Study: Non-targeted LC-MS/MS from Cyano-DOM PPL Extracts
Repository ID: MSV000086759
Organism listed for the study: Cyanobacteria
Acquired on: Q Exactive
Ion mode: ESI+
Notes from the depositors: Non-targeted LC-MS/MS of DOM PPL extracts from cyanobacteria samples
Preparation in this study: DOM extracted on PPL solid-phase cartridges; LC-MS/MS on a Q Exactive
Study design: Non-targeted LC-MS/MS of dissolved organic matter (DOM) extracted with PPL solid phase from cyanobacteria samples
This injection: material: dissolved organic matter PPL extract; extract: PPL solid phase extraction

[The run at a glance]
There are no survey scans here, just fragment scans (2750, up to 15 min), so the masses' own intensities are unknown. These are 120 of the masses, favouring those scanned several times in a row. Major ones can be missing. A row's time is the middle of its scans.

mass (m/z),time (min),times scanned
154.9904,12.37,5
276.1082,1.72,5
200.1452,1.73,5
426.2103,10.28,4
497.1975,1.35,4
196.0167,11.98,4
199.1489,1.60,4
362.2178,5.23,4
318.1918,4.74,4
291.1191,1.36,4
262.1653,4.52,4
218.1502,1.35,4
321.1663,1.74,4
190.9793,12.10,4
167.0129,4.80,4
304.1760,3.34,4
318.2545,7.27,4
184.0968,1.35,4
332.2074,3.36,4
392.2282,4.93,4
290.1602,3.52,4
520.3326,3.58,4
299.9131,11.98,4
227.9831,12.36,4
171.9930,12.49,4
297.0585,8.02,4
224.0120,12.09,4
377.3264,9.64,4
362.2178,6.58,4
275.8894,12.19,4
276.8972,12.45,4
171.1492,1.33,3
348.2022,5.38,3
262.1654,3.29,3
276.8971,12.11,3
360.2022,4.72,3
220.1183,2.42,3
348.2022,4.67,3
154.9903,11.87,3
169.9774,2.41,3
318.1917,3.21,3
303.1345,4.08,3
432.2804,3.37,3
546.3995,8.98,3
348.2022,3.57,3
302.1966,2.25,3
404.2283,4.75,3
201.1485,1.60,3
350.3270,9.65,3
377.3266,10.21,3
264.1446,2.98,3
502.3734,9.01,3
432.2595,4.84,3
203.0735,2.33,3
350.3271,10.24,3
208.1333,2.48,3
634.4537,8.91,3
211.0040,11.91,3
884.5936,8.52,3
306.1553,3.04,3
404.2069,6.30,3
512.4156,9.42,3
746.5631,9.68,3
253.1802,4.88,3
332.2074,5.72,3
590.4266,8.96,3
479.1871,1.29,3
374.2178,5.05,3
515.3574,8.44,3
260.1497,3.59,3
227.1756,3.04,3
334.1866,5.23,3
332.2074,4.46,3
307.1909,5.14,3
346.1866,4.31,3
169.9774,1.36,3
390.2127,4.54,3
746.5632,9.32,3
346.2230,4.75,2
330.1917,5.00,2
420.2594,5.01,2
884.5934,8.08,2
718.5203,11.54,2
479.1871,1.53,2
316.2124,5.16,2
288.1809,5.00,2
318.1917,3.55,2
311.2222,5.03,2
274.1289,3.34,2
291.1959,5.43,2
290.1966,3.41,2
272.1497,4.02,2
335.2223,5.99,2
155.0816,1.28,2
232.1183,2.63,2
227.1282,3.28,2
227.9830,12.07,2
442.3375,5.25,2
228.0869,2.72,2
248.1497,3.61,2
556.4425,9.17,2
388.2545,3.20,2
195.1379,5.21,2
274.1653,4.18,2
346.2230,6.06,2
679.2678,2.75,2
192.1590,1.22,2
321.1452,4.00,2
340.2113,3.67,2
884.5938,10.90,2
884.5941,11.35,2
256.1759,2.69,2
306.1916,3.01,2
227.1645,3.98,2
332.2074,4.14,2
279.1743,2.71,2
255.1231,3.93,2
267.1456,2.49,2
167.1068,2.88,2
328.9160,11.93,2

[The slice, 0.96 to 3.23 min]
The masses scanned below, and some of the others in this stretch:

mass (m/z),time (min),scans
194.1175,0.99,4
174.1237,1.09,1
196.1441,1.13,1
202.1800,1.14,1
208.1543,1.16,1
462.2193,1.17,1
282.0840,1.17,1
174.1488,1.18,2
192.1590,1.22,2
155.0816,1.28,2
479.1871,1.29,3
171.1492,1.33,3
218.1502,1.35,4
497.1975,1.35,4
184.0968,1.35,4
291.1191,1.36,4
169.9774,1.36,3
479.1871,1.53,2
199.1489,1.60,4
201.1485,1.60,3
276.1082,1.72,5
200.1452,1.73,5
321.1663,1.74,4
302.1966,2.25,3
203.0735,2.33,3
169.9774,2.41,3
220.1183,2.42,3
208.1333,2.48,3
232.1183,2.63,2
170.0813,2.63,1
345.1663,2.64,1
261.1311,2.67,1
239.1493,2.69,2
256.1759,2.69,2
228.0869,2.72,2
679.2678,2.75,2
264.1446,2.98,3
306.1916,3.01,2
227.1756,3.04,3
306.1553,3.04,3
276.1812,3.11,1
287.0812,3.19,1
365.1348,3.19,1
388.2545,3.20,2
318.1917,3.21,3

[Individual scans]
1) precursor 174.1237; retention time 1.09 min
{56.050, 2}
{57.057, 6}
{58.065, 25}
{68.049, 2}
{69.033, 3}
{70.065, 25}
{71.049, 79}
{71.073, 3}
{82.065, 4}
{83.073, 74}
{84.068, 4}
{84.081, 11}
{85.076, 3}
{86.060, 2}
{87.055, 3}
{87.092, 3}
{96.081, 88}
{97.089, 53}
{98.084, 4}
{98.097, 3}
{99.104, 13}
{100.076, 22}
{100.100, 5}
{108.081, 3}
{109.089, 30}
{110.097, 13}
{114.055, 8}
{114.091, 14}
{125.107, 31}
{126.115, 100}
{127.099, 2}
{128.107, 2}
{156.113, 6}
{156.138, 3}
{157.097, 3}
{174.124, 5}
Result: Ion formula probably C7H16N3O2+. (p = 0.83).
Peaks:
- 58.065 = C3H8N+ (loss of C4H8N2O2)
- 70.065 = C4H8N+ (loss of C3H8N2O2)
- 71.049 = C4H7O+ (loss of C3H9N3O)
- 84.081 = C5H10N+ (loss of C2H6N2O2)
- 96.081 = C6H10N+ (loss of CH6N2O2)
- 100.076 = C5H10NO+ (loss of C2H6N2O)
- 114.055 = C5H8NO2+ (loss of C2H8N2)
- 114.091 = C6H12NO+ (loss of CH4N2O)
- 156.113 = C7H14N3O+ (loss of H2O)
- 174.124 = C7H16N3O2+ precursor

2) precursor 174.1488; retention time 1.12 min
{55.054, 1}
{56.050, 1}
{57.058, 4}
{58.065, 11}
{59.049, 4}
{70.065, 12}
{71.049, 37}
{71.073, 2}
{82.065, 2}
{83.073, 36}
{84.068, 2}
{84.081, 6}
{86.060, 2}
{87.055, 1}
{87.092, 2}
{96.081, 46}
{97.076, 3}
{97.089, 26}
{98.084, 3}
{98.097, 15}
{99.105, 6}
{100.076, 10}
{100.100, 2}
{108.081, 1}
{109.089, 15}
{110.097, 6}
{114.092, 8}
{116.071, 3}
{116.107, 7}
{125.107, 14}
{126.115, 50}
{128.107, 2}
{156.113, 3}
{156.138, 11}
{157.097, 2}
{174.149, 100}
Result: C9H20NO2+; most likely C9H19NO2 as [M+H]+. No structure assigned. This scan alone may not settle the call. (p = 0.72).
Structure candidates, most likely first:
- 19% Triisopropanolamine, CC(O)CN(CC(C)O)CC(C)O as [M+H-H2O]+
- 6% 1-(2,6-dimethylmorpholin-4-yl)propan-2-ol, CC(O)CN1CC(C)OC(C)C1 as [M+H]+
- 75% not listed
Peaks:
- 58.065 = C3H8N+ (loss of C6H12O2)
- 59.049 = C3H7O+ (loss of C6H13NO)
- 70.065 = C4H8N+ (loss of C5H12O2)
- 71.049 = C4H7O+ (loss of C5H13NO)
- 84.081 = C5H10N+ (loss of C4H10O2)
- 86.060 = C4H8NO+ (loss of C5H12O)
- 96.081 = C6H10N+
- 98.097 = C6H12N+ (loss of C3H8O2)
- 100.076 = C5H10NO+ (loss of C4H10O)
- 110.097 = C7H12N+
- 114.092 = C6H12NO+ (loss of C3H8O)
- 116.071 = C5H10NO2+ (loss of C4H10)
- 116.107 = C6H14NO+ (loss of C3H6O)
- 156.138 = C9H18NO+ (loss of H2O)
- 174.149 = C9H20NO2+ precursor

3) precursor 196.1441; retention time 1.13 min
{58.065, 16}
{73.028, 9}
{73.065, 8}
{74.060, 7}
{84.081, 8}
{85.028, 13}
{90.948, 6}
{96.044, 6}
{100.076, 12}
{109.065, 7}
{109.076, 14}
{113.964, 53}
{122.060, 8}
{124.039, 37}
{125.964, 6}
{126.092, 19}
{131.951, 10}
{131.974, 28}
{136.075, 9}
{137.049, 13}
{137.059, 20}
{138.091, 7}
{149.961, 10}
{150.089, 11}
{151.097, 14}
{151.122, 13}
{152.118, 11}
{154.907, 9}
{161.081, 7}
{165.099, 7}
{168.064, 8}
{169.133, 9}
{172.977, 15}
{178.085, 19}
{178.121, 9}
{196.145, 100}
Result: Ion formula probably C10H18N3O+. This spectrum alone may not be enough to confirm it.

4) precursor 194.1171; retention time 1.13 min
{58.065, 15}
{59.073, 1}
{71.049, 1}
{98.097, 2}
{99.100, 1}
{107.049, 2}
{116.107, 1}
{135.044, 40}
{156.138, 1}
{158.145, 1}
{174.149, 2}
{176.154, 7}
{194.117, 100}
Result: [M]+ of C11H16NO2; a weak lead is (4-carboxyphenyl)methyl-trimethylazanium, C[N+](C)(C)Cc1ccc(C(=O)O)cc1 or something close to it. (p = 0.52).
Structure candidates for C11H16NO2 [M]+, most likely first:
- 34% (4-carboxyphenyl)methyl-trimethylazanium, C[N+](C)(C)Cc1ccc(C(=O)O)cc1
- 6% (3-carboxyphenyl)methyl-trimethylazanium, C[N+](C)(C)Cc1cccc(C(=O)O)c1
- 60% not listed
Peaks:
- 58.065 = C3H8N+ (loss of C8H8O2)
- 98.097 = C6H12N+ (loss of C5H4O2)
- 107.049 = C7H7O+ (loss of C4H9NO)
- 135.044 = C8H7O2+ (loss of C3H9N)
- 194.117 = C11H16NO2+ precursor

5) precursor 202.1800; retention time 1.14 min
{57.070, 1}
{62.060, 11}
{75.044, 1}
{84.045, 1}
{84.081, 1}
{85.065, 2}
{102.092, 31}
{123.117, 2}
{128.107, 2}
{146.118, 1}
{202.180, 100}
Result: [M+H]+ of C11H23NO2, probably 4-Hydroxy-1-(2-hydroxyethyl)-2,2,6,6-tetramethylpiperidine, CC1(C)CC(O)CC(C)(C)N1CCO. (p = 0.78).
Structure candidates for C11H23NO2 [M+H]+, most likely first:
- 78% 4-Hydroxy-1-(2-hydroxyethyl)-2,2,6,6-tetramethylpiperidine, CC1(C)CC(O)CC(C)(C)N1CCO
- 4% 1-(2-hydroxyethyl)-2,2,5,6-tetramethylpiperidin-4-ol, CC1C(O)CC(C)(C)N(CCO)C1C
- 4% 1-(2-hydroxyethyl)-2,2,5,5-tetramethylpiperidin-4-ol, CC1(C)CN(CCO)C(C)(C)CC1O
- 14% not listed
Peaks:
- 62.060 = C2H8NO+ (loss of C9H16O)
- 85.065 = C5H9O+ (loss of C6H15NO)
- 102.092 = C5H12NO+ (loss of C6H12O)
- 123.117 = C9H15+
- 128.107 = C7H14NO+ (loss of C4H10O)
- 202.180 = C11H24NO2+ precursor

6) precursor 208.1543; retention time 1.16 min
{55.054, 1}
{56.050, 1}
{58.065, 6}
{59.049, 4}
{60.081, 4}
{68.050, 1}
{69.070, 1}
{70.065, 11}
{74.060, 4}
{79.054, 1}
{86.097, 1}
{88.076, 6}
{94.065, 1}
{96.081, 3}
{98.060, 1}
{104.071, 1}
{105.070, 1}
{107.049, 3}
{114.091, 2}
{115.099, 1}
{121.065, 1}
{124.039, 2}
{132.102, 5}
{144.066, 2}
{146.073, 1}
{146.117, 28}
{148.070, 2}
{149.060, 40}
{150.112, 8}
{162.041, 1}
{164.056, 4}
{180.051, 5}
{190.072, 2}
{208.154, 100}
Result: Ion formula C9H22NO4+; adduct and structure open. (p = 0.93).
Peaks:
- 58.065 = C3H8N+ (loss of C6H14O4)
- 59.049 = C3H7O+ (loss of C6H15NO3)
- 60.081 = C3H10N+ (loss of C6H12O4)
- 70.065 = C4H8N+
- 74.060 = C3H8NO+ (loss of C6H14O3)
- 88.076 = C4H10NO+ (loss of C5H12O3)
- 96.081 = C6H10N+
- 107.049 = C7H7O+
- 114.091 = C6H12NO+
- 132.102 = C6H14NO2+ (loss of C3H8O2)
- 146.117 = C7H16NO2+ (loss of C2H6O2)
- 150.112 = C6H16NO3+ (loss of C3H6O)
- 208.154 = C9H22NO4+ precursor

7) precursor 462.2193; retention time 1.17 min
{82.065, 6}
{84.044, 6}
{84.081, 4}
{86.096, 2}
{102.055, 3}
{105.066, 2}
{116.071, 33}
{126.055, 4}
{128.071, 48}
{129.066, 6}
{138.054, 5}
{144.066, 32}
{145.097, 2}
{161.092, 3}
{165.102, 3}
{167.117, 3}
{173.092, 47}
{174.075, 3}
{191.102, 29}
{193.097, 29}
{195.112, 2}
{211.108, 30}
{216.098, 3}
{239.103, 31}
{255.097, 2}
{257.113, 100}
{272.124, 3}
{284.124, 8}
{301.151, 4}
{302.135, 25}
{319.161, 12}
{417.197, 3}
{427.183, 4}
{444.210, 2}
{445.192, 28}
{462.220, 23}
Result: Ion formula probably C18H32N5O9+. (p = 0.56).
Structure candidates for C18H31N5O9 [M+H]+, most likely first:
- 11% CC(O)C(=O)NC(C)C(=O)NC(CCC(=O)NC(CCCC(N)C(=O)O)C(=O)O)C(N)=O (in silico)
- 89% not listed
Peaks:
- 82.065 = C5H8N+
- 84.044 = C4H6NO+
- 84.081 = C5H10N+
- 116.071 = C5H10NO2+
- 128.071 = C6H10NO2+
- 129.066 = C5H9N2O2+
- 138.054 = C7H8NO2+
- 144.066 = C6H10NO3+
- 173.092 = C7H13N2O3+
- 191.102 = C7H15N2O4+
- 193.097 = C10H13N2O2+
- 211.108 = C10H15N2O3+
- 239.103 = C11H15N2O4+
- 257.113 = C11H17N2O5+
- 284.124 = C12H18N3O5+ (loss of C6H14N2O4)
- 302.135 = C12H20N3O6+ (loss of C6H12N2O3)
- 319.161 = C12H23N4O6+ (loss of C6H9NO3)
- 427.183 = C18H27N4O8+ (loss of H2O + NH3)
- 445.192 = C18H29N4O9+ (loss of NH3)
- 462.220 = C18H32N5O9+ precursor

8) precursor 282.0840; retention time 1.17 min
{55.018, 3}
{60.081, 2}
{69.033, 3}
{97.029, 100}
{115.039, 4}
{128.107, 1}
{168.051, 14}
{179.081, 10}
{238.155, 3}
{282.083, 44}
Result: C10H12N5O5+; most likely C10H11N5O5 as [M+H]+. No structure assigned. (p = 0.89).
Structure candidates, most likely first:
- 17% Nc1nc2c(nc3n2C2OC(CO3)C(O)C2O)c(=O)[nH]1 as [M+H]+
- 14% 8-hydroxyguanosine, Nc1nc2c([nH]c(=O)n2C2OC(CO)C(O)C2O)c(=O)[nH]1 as [M+H-H2O]+
- 69% not listed
Peaks:
- 97.029 = C5H5O2+ (loss of C5H7N5O3)
- 115.039 = C5H7O3+ (loss of C5H5N5O2)
- 168.051 = C5H6N5O2+ (loss of C5H6O3)
- 179.081 = C9H11N2O2+ (loss of CHN3O3)
- 282.083 = C10H12N5O5+ precursor

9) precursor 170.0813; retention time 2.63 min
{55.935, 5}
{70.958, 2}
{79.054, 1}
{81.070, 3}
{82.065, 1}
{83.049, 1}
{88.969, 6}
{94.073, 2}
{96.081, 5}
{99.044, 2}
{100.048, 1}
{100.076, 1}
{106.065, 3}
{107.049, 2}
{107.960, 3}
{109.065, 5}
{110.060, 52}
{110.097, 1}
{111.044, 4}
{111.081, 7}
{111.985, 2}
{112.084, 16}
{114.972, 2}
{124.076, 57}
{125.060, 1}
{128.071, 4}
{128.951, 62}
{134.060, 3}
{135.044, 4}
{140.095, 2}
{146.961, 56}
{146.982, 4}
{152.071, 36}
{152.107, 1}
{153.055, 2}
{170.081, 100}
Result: Ion formula C8H12NO3+; adduct and structure open. (p = 0.97).
Peaks:
- 81.070 = C6H9+ (loss of C2H3NO3)
- 96.081 = C6H10N+ (loss of C2H2O3)
- 106.065 = C7H8N+ (loss of CH2O2 + H2O)
- 109.065 = C7H9O+ (loss of CH3NO2)
- 110.060 = C6H8NO+ (loss of C2H4O2)
- 111.044 = C6H7O2+ (loss of C2H5NO)
- 111.081 = C7H11O+ (loss of CHNO2)
- 124.076 = C7H10NO+ (loss of CH2O2)
- 128.071 = C6H10NO2+ (loss of C2H2O)
- 134.060 = C8H8NO+ (loss of 2 H2O)
- 135.044 = C8H7O2+ (loss of H2O + NH3)
- 152.071 = C8H10NO2+ (loss of H2O)
- 170.081 = C8H12NO3+ precursor

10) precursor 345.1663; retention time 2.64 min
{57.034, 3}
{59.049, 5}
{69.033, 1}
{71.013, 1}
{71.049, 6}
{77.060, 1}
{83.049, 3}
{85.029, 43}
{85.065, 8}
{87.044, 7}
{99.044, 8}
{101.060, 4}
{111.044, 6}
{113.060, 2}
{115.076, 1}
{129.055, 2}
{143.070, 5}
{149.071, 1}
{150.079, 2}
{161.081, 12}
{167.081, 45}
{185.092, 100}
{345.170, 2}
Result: Fragments with one fitting formula: 111.044 C6H7O2+, 99.044 C5H7O2+, 87.044 C4H7O2+, 85.029 C4H5O2+, 59.049 C3H7O+. Formula candidates: C15H25N2O7+, score 0.36.

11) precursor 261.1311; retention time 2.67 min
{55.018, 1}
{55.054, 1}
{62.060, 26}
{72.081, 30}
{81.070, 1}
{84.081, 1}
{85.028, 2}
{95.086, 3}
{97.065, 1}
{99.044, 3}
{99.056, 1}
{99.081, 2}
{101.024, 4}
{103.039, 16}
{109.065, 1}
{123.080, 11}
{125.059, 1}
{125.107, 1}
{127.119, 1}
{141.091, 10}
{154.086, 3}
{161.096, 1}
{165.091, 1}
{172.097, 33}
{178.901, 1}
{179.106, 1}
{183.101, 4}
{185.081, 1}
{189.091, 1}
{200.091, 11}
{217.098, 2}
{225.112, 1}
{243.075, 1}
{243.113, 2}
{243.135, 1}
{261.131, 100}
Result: Ion formula probably C10H22NaO6+. Another ion of the same compound would help confirm this.

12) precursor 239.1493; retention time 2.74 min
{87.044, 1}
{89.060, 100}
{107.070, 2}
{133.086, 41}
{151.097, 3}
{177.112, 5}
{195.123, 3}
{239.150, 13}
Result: [M+H]+ of C10H22O6, probably pentaethylene glycol, OCCOCCOCCOCCOCCO. (p = 0.90). Likely class: Organooxygen compounds.
Structure candidates for C10H22O6 [M+H]+, most likely first:
- 90% pentaethylene glycol, OCCOCCOCCOCCOCCO
- 10% not listed
Peaks:
- 89.060 = C4H9O2+ (piece *CCOCCO)
- 133.086 = C6H13O3+ (piece *CCOCCOCCO)
- 177.112 = C8H17O4+ (piece *CCOCCOCCOCCO)
- 239.150 = C10H23O6+ precursor

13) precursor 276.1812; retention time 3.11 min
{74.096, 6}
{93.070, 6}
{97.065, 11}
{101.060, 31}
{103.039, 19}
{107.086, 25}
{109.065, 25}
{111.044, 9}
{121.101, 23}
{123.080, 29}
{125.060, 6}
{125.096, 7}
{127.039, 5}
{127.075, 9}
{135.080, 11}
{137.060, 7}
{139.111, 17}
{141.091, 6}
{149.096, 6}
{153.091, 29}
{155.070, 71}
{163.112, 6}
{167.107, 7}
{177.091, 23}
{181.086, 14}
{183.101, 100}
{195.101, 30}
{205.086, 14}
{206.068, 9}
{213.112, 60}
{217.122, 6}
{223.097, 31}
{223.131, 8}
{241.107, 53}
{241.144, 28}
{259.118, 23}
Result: Ion formula probably C13H26NO5+. (p = 0.61).
Peaks:
- 93.070 = C7H9+
- 97.065 = C6H9O+ (loss of C7H17NO4)
- 101.060 = C5H9O2+ (loss of C8H17NO3)
- 103.039 = C4H7O3+ (loss of C9H19NO2)
- 107.086 = C8H11+
- 109.065 = C7H9O+
- 111.044 = C6H7O2+
- 121.101 = C9H13+
- 123.080 = C8H11O+
- 125.060 = C7H9O2+
- 125.096 = C8H13O+ (loss of C5H13NO4)
- 127.039 = C6H7O3+
- 127.075 = C7H11O2+ (loss of C6H15NO3)
- 135.080 = C9H11O+
- 137.060 = C8H9O2+
- 139.111 = C9H15O+ (loss of C4H11NO4)
- 141.091 = C8H13O2+ (loss of C5H13NO3)
- 149.096 = C10H13O+
- 163.112 = C11H15O+
- 167.107 = C10H15O2+
- 177.091 = C11H13O2+
- 181.086 = C10H13O3+
- 183.101 = C10H15O3+
- 195.101 = C11H15O3+
- 213.112 = C11H17O4+
- 241.144 = C13H21O4+ (loss of H2O + NH3)

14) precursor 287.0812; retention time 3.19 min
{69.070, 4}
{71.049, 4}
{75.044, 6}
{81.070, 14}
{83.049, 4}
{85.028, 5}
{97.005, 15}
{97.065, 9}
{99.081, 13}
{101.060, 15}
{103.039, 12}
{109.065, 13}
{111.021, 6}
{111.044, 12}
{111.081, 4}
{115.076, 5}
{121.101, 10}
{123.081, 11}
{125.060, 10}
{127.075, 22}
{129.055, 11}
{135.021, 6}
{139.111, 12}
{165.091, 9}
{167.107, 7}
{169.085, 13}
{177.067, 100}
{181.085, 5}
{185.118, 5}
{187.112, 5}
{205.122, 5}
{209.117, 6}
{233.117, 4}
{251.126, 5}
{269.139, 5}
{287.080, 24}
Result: [M+H]+ of C9H20O6P2; a weak lead is CCC1(COP(C)(=O)OC)COP(C)(=O)OC1 or something close to it. (p = 0.50).
Structure candidates for C9H20O6P2 [M+H]+, most likely first:
- 20% CCC1(COP(C)(=O)OC)COP(C)(=O)OC1
- 4% COP1(=O)OC(C)(P(=O)(OC)OC)CC1(C)C
- 76% not listed
Peaks:
- 69.070 = C5H9+
- 71.049 = C4H7O+
- 75.044 = C3H7O2+
- 81.070 = C6H9+
- 83.049 = C5H7O+
- 85.028 = C4H5O2+
- 97.005 = CH6O3P+ (loss of C8H15O3P)
- 97.065 = C6H9O+
- 99.081 = C6H11O+ (loss of C3H10O5P2)
- 101.060 = C5H9O2+ (loss of C4H12O4P2)
- 103.039 = C4H7O3+ (loss of C5H14O3P2)
- 109.065 = C7H9O+
- 111.021 = C2H8O3P+ (loss of C7H13O3P)
- 111.044 = C6H7O2+
- 111.081 = C7H11O+
- 115.076 = C6H11O2+ (loss of C3H10O4P2)
- 121.101 = C9H13+
- 123.081 = C8H11O+
- 125.060 = C7H9O2+
- 127.075 = C7H11O2+
- 129.055 = C6H9O3+
- 135.021 = C4H8O3P+ (loss of C5H13O3P)
- 139.111 = C9H15O+
- 169.085 = C9H13O3+
- 177.067 = C7H14O3P+ (loss of C2H7O3P)
- 287.080 = C9H21O6P2+ precursor

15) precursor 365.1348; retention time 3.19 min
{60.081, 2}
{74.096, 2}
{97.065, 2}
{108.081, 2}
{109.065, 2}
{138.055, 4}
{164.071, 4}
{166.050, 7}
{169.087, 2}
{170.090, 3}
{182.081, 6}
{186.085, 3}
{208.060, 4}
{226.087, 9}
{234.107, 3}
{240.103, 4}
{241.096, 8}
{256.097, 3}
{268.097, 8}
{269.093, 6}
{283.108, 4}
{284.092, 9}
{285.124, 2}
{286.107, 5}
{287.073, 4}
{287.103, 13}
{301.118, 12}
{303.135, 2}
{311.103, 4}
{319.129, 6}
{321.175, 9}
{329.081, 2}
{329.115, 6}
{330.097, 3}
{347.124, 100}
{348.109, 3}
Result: C17H21N2O7+; most likely C17H20N2O7 as [M+H]+. No structure assigned. (p = 0.87).
Peaks:
- 138.055 = C7H8NO2+
- 166.050 = C8H8NO3+ (loss of C9H13NO4)
- 182.081 = C9H12NO3+ (loss of C8H9NO4)
- 226.087 = C14H12NO2+ (loss of C3H9NO5)
- 240.103 = C15H14NO2+ (loss of C2H7NO5)
- 241.096 = C14H13N2O2+ (loss of C3H8O5)
- 268.097 = C16H14NO3+
- 269.093 = C15H13N2O3+
- 284.092 = C16H14NO4+
- 286.107 = C16H16NO4+ (loss of CH5NO3)
- 287.103 = C15H15N2O4+ (loss of C2H6O3)
- 301.118 = C16H17N2O4+ (loss of CH2O2 + H2O)
- 319.129 = C16H19N2O5+ (loss of CH2O2)
- 329.115 = C17H17N2O5+ (loss of 2 H2O)
- 347.124 = C17H19N2O6+ (loss of H2O)

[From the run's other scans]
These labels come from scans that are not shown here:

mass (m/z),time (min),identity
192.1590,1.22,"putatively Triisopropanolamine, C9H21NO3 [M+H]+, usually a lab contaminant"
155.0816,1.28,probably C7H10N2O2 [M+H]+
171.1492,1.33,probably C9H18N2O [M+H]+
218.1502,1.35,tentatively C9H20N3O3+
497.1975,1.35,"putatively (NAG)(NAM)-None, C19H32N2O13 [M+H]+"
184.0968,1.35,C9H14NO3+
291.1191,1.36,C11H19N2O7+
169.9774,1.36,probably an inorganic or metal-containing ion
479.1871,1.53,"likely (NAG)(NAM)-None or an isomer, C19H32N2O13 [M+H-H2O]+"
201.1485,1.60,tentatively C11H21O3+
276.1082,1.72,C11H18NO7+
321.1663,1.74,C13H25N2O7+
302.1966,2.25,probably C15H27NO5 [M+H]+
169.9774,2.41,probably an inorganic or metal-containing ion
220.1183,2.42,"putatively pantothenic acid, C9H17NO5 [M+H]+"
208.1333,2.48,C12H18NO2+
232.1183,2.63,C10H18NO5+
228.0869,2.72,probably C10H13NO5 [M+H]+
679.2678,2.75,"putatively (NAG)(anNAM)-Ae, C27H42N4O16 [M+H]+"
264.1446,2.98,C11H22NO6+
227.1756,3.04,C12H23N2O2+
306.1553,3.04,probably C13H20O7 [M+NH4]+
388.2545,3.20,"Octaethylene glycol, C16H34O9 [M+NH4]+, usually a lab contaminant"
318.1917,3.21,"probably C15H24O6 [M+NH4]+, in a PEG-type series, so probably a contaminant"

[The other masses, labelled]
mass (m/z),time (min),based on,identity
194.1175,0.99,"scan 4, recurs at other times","tentatively (4-carboxyphenyl)methyl-trimethylazanium or an isomer, C11H16NO2 [M]+, usually a lab contaminant (perhaps background, or a peak's tail)"
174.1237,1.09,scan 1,tentatively C7H16N3O2+
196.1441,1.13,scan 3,tentatively C10H18N3O+
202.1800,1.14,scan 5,"likely 4-Hydroxy-1-(2-hydroxyethyl)-2,2,6,6-tetramethylpiperidine, C11H23NO2 [M+H]+, usually a lab contaminant"
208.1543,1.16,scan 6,C9H22NO4+
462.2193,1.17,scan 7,tentatively C18H32N5O9+
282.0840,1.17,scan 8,probably C10H11N5O5 [M+H]+
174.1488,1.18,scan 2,probably C9H19NO2 [M+H]+
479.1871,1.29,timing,probably [M+H-H2O]+ of the molecule that gives 497.1975 (putatively (NAG)(NAM)-None)
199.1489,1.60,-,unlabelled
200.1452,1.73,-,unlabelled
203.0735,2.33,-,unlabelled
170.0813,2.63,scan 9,C8H12NO3+
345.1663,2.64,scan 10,unlabelled
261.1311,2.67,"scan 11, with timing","probably [M+Na]+ of the molecule that gives 239.1493 (likely pentaethylene glycol), usually a lab contaminant"
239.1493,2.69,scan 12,"likely pentaethylene glycol, C10H22O6 [M+H]+, usually a lab contaminant"
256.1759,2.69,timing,"probably [M+NH4]+ of the molecule that gives 239.1493 (likely pentaethylene glycol), usually a lab contaminant"
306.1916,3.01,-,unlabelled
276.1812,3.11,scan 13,tentatively C13H26NO5+
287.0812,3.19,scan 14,"tentatively CCC1(COP(C)(=O)OC)COP(C)(=O)OC1 or an isomer, C9H20O6P2 [M+H]+, usually a lab contaminant"
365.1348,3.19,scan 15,probably C17H20N2O7 [M+H]+

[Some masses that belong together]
- At 1.35 min, 2 masses probably come from one molecule, putatively (NAG)(NAM)-None (C19H32N2O13): 497.1975 [M+H]+ and 479.1871 [M+H-H2O]+.
- At 2.69 min, 3 masses probably come from one molecule, likely pentaethylene glycol (C10H22O6), usually a lab contaminant: 239.1493 [M+H]+, 261.1311 [M+Na]+ and 256.1759 [M+NH4]+.